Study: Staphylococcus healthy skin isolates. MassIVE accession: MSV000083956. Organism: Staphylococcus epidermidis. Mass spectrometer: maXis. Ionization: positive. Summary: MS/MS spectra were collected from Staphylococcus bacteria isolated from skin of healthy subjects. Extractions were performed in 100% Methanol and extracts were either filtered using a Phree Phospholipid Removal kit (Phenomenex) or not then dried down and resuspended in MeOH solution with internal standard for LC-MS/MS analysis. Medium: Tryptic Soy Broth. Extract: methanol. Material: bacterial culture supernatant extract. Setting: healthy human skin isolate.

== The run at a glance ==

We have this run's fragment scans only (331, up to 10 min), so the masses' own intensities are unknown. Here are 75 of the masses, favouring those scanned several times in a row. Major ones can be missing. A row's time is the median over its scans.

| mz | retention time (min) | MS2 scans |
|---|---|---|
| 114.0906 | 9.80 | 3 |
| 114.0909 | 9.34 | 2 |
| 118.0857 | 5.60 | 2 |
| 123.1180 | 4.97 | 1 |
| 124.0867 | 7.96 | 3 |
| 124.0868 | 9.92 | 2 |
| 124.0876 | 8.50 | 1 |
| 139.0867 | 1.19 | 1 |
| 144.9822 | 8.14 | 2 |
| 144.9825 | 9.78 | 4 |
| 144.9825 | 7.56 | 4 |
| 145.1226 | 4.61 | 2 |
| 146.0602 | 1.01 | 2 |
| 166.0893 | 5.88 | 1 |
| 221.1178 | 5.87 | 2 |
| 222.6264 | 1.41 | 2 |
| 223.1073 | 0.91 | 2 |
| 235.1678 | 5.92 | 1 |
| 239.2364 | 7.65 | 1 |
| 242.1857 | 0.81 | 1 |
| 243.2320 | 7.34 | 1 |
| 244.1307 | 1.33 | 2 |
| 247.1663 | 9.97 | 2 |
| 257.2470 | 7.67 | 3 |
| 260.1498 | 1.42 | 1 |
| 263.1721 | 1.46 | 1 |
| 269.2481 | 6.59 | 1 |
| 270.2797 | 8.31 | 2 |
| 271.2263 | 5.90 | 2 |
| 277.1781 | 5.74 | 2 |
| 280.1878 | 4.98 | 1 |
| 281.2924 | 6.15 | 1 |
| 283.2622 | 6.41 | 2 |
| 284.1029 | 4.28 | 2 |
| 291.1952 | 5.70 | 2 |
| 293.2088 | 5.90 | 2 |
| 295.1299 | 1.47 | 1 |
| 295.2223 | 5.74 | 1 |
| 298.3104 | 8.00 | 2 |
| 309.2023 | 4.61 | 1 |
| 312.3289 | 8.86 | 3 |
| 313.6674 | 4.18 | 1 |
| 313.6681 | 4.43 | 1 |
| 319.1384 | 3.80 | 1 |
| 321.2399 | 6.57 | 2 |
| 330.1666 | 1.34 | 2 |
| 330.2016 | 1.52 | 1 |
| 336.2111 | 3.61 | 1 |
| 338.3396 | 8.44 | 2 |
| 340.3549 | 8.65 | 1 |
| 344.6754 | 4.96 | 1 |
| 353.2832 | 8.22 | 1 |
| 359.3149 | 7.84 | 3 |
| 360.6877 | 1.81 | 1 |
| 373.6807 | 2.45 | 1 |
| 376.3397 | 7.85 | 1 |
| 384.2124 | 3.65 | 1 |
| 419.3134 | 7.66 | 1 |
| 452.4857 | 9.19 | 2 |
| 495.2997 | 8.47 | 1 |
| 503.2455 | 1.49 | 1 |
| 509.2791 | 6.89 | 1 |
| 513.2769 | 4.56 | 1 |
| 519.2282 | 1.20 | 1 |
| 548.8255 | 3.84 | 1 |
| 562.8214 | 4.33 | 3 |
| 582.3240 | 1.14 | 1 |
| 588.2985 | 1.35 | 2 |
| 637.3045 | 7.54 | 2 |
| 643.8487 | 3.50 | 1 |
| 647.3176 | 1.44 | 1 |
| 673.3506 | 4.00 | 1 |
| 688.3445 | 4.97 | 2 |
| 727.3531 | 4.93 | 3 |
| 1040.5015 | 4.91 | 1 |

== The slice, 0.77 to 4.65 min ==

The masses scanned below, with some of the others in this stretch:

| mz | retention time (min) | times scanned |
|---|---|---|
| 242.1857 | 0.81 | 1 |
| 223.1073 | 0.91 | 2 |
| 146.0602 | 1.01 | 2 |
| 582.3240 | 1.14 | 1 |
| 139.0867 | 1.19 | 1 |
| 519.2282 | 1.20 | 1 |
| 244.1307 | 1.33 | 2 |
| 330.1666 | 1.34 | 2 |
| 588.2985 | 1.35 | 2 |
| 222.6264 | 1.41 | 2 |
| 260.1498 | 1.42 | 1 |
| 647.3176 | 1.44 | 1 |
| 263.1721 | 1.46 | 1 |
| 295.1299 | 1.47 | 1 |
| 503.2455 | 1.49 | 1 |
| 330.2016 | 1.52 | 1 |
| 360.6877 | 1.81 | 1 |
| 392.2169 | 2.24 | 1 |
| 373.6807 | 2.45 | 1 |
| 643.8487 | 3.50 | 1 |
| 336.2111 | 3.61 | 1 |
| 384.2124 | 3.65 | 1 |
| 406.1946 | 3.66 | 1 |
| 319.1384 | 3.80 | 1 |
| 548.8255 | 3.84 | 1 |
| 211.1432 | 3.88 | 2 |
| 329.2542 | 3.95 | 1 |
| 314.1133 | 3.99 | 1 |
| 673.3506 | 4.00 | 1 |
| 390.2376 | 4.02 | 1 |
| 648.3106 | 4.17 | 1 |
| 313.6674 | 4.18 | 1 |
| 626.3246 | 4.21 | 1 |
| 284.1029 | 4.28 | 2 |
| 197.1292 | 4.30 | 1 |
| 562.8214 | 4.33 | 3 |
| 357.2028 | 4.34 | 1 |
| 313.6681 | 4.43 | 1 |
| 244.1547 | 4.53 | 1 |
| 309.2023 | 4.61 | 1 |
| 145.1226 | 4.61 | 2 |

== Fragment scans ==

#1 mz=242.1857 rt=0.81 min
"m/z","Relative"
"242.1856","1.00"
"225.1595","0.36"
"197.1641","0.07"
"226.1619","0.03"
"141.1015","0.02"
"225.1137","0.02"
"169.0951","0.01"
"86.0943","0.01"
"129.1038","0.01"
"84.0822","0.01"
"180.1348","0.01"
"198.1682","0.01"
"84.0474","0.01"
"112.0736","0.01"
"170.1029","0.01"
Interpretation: Ion C12H24N3O2+, likely [M+H]+ of C12H23N3O2; structure open. Estimated probability 0.73.
Fragment ions:
- 242.1856 C12H24N3O2+ precursor
- 225.1595 C12H21N2O2+ (loss of NH3)
- 197.1641 C11H21N2O+ (loss of CH3NO)
- 141.1015 C7H13N2O+ (loss of C5H11NO)
Candidates for C12H23N3O2 [M+H]+, with the chance of each:
- 3-(4-aminobutyl)-6-(2-methylpropyl)piperazine-2,5-dione, CC(C)CC1NC(=O)C(CCCCN)NC1=O 0.40
- 3-(4-aminobutyl)-6-[(2S)-butan-2-yl]piperazine-2,5-dione, CCC(C)C1NC(=O)C(CCCCN)NC1=O (in silico) 0.10
- none of these 0.50

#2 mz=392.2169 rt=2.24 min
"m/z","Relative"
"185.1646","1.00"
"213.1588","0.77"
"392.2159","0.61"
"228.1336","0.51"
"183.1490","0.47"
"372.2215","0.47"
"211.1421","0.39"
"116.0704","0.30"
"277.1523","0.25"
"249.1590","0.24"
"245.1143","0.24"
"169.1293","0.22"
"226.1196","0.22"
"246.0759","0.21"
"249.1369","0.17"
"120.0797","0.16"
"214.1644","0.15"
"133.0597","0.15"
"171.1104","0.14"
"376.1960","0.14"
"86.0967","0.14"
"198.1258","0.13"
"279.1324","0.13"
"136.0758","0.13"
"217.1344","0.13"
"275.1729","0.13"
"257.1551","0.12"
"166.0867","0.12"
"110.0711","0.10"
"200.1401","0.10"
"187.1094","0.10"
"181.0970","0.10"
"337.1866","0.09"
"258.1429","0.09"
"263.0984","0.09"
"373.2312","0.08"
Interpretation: Ion C20H30N3O5+, likely [M+H]+ of C20H29N3O5; structure open. Estimated probability 0.94.
Fragment ions:
- 392.2159 C20H30N3O5+ precursor
- 279.1324 C14H19N2O4+ (loss of C6H11NO)
- 277.1523 C15H21N2O3+ (loss of C5H9NO2)
- 275.1729 C16H23N2O2+ (loss of C4H7NO3)
- 258.1429 C11H20N3O4+ (loss of C9H10O)
- 257.1551 C17H21O2+ (loss of C3H9N3O3)
- 249.1590 C14H21N2O2+ (loss of C6H9NO3)
- 249.1369 C17H17N2+
- 246.0759 C13H12NO4+ (loss of C7H18N2O)
- 228.1336 C10H18N3O3+ (loss of C10H12O2)
- 226.1196 C10H16N3O3+ (loss of C10H14O2)
- 217.1344 C13H17N2O+ (loss of C7H13NO4)
- 213.1588 C11H21N2O2+ (loss of C9H9NO3)
- 211.1421 C11H19N2O2+ (loss of C9H11NO3)
- 200.1401 C9H18N3O2+ (loss of C11H12O3)
- 198.1258 C14H16N+ (loss of C6H14N2O5)
- 185.1646 C10H21N2O+
- 183.1490 C10H19N2O+
- 181.0970 C9H13N2O2+
- 166.0867 C9H12NO2+
- 136.0758 C8H10NO+
- 133.0597 C4H9N2O3+
- 120.0797 C8H10N+
- 116.0704 C5H10NO2+
- 110.0711 C5H8N3+
- 86.0967 C5H12N+

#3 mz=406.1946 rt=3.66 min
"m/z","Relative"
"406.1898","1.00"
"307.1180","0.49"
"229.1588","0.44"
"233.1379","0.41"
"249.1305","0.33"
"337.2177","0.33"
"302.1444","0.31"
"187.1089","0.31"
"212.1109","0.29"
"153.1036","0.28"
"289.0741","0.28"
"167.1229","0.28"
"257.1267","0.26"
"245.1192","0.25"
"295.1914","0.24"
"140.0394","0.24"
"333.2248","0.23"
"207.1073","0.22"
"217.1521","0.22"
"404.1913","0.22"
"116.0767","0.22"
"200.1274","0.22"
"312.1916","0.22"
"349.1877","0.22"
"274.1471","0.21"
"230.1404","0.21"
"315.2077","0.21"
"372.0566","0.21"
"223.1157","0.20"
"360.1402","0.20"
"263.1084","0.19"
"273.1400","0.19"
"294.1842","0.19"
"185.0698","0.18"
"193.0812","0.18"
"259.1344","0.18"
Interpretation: The ion is C18H29N3NaO6+. Another ion of the same compound would help confirm this. Estimated probability 0.95.
Fragment ions:
- 406.1898 C18H29N3NaO6+ precursor
- 360.1402 C17H23NNaO6+ (loss of CH6N2)
- 295.1914 C17H27O4+ (loss of CH2N3NaO2)
- 294.1842 C15H24N3O3+ (loss of C3H5NaO3)
- 273.1400 C10H22N2NaO5+ (loss of C8H7NO)
- 259.1344 C16H19O3+
- 249.1305 C11H21O6+ (loss of C7H8N3Na)
- 245.1192 C15H17O3+
- 233.1379 C11H21O5+ (loss of C7H8N3NaO)
- 229.1588 C16H21O+ (loss of C2H8N3NaO5)
- 217.1521 C10H21N2O3+ (loss of C8H8NNaO3)
- 212.1109 C7H18NO6+ (loss of C11H11N2Na)
- 153.1036 C8H13N2O+

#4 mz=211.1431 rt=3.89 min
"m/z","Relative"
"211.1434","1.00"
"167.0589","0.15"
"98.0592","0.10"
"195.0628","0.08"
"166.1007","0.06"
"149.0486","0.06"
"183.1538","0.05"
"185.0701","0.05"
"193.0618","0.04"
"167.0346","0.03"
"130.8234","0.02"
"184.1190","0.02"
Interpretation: The ion is C11H19N2O2+. A better scan would help confirm this.

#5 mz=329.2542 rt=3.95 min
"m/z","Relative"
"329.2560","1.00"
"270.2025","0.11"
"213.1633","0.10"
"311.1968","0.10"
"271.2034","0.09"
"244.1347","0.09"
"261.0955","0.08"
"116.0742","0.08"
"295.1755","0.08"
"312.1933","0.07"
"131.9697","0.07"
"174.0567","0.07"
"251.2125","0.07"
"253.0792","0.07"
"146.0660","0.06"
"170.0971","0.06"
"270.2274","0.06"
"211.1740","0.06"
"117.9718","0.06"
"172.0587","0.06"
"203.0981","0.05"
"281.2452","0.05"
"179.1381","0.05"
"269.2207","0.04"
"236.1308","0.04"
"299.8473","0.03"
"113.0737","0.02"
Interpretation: The ion is C16H33N4O3+. A better scan would help confirm this.

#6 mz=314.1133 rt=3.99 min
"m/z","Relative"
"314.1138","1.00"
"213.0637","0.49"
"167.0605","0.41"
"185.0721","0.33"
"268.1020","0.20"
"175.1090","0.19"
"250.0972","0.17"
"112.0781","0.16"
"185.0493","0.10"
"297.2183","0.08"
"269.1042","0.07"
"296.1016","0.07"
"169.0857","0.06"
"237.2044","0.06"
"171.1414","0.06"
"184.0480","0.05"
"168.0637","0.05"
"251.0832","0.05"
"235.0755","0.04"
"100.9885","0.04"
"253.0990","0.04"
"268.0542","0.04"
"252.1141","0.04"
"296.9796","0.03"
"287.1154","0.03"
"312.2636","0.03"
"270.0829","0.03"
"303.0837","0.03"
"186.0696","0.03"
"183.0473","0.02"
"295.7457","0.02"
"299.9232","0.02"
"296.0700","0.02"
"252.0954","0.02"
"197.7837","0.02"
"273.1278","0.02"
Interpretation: Ion C16H16N3O4+, likely [M+H]+ of C16H15N3O4; structure open. A better scan would help confirm this. Estimated probability 0.74.
Fragment ions:
- 314.1138 C16H16N3O4+ precursor
- 296.1016 C16H14N3O3+ (loss of H2O)
- 253.0990 C15H13N2O2+ (loss of CH3NO2)
- 252.1141 C15H14N3O+ (loss of CH2O3)
- 251.0832 C15H11N2O2+ (loss of CH5NO2)
- 250.0972 C15H12N3O+ (loss of CH2O2 + H2O)
- 213.0637 C12H9N2O2+ (loss of C4H7NO2)
- 185.0721 C11H9N2O+ (loss of C5H7NO3)
- 167.0605 C11H7N2+ (loss of C5H9NO4)
- 100.9885 C3HO4+

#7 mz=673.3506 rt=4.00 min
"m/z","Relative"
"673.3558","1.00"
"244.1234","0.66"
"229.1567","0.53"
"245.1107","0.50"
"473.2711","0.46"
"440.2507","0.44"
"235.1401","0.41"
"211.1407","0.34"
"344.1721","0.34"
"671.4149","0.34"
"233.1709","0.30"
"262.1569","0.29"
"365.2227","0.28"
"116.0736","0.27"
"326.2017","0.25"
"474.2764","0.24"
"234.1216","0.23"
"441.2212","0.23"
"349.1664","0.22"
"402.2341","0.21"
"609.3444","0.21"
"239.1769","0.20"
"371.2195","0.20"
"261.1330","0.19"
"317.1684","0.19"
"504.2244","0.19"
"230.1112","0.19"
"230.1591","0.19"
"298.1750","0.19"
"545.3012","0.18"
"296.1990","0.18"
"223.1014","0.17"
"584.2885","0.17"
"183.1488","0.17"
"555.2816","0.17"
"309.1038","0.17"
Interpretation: Tentative composition C31H50N6NaO9+. Another ion of the same compound would help confirm this. Estimated probability 0.58.
Fragment ions:
- 673.3558 C31H50N6NaO9+ precursor
- 244.1234 C5H18N5O6+
- 223.1014 C6H15N4O5+
- 183.1488 C10H19N2O+

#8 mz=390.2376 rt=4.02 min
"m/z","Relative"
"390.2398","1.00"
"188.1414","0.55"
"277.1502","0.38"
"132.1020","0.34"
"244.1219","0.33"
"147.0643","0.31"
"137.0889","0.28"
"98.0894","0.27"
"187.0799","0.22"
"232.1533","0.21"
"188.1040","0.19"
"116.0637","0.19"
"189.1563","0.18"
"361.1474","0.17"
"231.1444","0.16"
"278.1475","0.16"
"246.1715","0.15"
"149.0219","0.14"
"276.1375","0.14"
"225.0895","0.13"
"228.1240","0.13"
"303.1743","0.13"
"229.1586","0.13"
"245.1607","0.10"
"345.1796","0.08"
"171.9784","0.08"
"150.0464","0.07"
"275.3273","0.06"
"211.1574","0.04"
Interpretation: Tentative composition C21H32N3O4+. A better scan would help confirm this. Estimated probability 0.76.
Fragment ions:
- 390.2398 C21H32N3O4+ precursor
- 345.1796 C19H25N2O4+ (loss of C2H7N)
- 278.1475 C14H20N3O3+ (loss of C7H12O)
- 276.1375 C19H18NO+
- 246.1715 C12H24NO4+ (loss of C9H8N2)
- 232.1533 C11H22NO4+ (loss of C10H10N2)
- 229.1586 C16H21O+ (loss of C5H11N3O3)
- 228.1240 C11H18NO4+ (loss of C10H14N2)
- 188.1414 C13H18N+
- 147.0643 C6H11O4+
- 132.1020 C6H14NO2+

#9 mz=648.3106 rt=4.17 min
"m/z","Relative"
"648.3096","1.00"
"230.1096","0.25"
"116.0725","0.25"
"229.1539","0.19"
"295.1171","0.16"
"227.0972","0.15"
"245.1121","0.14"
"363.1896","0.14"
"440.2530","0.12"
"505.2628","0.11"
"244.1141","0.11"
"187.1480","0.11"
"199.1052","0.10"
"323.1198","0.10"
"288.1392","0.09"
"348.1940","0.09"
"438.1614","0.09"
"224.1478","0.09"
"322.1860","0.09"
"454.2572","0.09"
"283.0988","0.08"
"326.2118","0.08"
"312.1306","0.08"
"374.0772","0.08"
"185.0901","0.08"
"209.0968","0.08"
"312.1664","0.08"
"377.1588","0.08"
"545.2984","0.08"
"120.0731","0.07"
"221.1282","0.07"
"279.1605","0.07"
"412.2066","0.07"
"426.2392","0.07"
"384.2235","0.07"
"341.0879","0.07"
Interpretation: Tentative composition C31H43N7NaO7+. Another ion of the same compound would help confirm this. Estimated probability 0.73.
Fragment ions:
- 648.3096 C31H43N7NaO7+ precursor
- 187.1480 C14H19+

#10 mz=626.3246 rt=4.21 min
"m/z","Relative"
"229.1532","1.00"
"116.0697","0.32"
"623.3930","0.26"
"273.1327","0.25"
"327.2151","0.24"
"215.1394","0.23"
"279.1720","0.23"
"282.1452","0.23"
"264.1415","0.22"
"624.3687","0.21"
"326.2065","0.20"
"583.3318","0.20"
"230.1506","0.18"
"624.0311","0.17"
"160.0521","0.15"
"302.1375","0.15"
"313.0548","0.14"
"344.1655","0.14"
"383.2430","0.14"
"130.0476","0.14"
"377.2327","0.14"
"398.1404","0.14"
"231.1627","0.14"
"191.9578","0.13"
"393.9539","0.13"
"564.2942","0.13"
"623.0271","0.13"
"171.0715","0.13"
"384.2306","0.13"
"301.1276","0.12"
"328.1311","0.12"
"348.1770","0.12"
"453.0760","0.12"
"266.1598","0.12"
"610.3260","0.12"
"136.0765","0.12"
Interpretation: Ion C31H44N7O7+, likely [M+H]+ of C31H43N7O7; structure open. A better scan would help confirm this. Estimated probability 0.76.
Fragment ions:
- 564.2942 C29H38N7O5+ (loss of C2H6O2)
- 398.1404 C14H20N7O7+
- 231.1627 C13H19N4+
- 230.1506 C10H20N3O3+
- 229.1532 C11H21N2O3+
- 215.1394 C10H19N2O3+
- 136.0765 C8H10NO+

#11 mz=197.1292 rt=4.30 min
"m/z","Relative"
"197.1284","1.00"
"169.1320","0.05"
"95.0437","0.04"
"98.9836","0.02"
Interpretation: Tentative composition C10H17N2O2+. A better scan would help confirm this.

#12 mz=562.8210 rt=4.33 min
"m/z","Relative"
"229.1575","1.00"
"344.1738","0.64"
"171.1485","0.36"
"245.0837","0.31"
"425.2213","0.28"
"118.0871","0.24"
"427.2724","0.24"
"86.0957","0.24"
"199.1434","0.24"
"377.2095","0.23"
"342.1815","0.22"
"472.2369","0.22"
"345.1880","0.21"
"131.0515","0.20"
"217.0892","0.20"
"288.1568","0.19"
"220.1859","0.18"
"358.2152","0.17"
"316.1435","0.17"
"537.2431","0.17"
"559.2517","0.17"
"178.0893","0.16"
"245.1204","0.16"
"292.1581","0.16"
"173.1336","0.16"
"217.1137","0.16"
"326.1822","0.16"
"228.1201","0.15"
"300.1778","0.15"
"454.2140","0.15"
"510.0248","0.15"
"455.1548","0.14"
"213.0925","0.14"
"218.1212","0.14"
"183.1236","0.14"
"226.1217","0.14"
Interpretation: Small ions: 118.0871 C5H12NO2+, 86.0957 C5H12N+.

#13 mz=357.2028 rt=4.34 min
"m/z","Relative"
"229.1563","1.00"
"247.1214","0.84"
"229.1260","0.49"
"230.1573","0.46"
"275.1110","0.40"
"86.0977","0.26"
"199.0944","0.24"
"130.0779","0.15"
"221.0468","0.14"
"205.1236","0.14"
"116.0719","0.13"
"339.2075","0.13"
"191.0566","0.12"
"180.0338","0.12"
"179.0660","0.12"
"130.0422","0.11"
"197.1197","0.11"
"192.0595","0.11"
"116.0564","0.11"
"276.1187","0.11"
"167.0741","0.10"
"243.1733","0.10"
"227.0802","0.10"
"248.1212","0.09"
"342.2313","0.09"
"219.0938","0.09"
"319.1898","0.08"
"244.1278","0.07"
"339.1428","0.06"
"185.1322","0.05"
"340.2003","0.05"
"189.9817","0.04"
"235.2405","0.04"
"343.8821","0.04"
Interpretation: Small ions: 116.0719 C5H10NO2+, 86.0977 C5H12N+.

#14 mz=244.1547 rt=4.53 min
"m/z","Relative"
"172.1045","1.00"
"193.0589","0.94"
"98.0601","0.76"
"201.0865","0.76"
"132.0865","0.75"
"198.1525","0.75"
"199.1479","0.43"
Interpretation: Tentative composition C12H22NO4+. A better scan would help confirm this. Some main peaks are unassigned, so the spectrum may be mixed.

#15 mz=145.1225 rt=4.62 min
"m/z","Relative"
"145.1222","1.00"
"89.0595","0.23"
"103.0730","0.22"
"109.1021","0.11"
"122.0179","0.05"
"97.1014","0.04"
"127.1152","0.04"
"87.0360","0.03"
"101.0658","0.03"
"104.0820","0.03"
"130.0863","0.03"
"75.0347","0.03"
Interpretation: The ion is C8H17O2+. A better scan would help confirm this.

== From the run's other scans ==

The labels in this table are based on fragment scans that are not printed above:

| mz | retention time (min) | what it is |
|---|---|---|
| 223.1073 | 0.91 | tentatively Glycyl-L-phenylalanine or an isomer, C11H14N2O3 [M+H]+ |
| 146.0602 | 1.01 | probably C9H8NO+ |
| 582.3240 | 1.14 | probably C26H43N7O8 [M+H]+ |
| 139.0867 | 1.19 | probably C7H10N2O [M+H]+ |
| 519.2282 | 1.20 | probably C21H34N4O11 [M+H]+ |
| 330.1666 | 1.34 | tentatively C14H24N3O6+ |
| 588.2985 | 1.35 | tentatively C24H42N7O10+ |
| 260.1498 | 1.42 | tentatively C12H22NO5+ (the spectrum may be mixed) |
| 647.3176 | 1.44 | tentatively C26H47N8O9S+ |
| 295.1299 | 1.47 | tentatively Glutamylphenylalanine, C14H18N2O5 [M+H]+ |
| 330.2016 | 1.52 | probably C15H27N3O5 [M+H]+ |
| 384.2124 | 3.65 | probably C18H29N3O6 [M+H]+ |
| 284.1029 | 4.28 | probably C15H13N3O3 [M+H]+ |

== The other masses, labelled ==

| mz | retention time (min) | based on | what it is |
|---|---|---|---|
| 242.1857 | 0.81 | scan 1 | probably C12H23N3O2 [M+H]+ |
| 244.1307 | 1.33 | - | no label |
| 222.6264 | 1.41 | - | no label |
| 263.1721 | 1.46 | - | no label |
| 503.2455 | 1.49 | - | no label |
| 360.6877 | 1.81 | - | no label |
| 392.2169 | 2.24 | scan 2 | probably C20H29N3O5 [M+H]+ |
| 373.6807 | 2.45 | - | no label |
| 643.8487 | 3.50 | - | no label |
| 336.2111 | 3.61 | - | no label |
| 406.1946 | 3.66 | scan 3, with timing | probably [M+Na]+ of the molecule that gives 384.2124 (C18H29N3O6) |
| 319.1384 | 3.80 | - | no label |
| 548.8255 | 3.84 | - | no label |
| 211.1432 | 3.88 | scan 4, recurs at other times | probably C11H19N2O2+ (perhaps background, or a peak's tail) |
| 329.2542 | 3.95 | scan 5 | probably C16H33N4O3+ |
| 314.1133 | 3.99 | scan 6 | probably C16H15N3O4 [M+H]+ |
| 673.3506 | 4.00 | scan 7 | tentatively C31H50N6NaO9+ |
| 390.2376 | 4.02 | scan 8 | tentatively C21H32N3O4+ |
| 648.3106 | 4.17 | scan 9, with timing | probably [M+Na]+ of the molecule that gives 626.3246 (C31H43N7O7) |
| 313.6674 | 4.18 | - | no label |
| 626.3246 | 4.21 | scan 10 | probably C31H43N7O7 [M+H]+ |
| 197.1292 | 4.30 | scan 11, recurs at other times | tentatively C10H17N2O2+ (perhaps background, or a peak's tail) |
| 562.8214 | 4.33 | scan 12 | no label |
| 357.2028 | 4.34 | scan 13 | no label |
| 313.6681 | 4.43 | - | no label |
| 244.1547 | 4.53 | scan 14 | tentatively C12H22NO4+ (the spectrum may be mixed) |
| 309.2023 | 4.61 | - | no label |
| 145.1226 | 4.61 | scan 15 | probably C8H17O2+ |

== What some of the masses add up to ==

- At 3.65 min, 2 masses probably come from one molecule, C18H29N3O6: 384.2124 [M+H]+ and 406.1946 [M+Na]+.
- At 4.21 min, 2 masses probably come from one molecule, C31H43N7O7: 626.3246 [M+H]+ and 648.3106 [M+Na]+.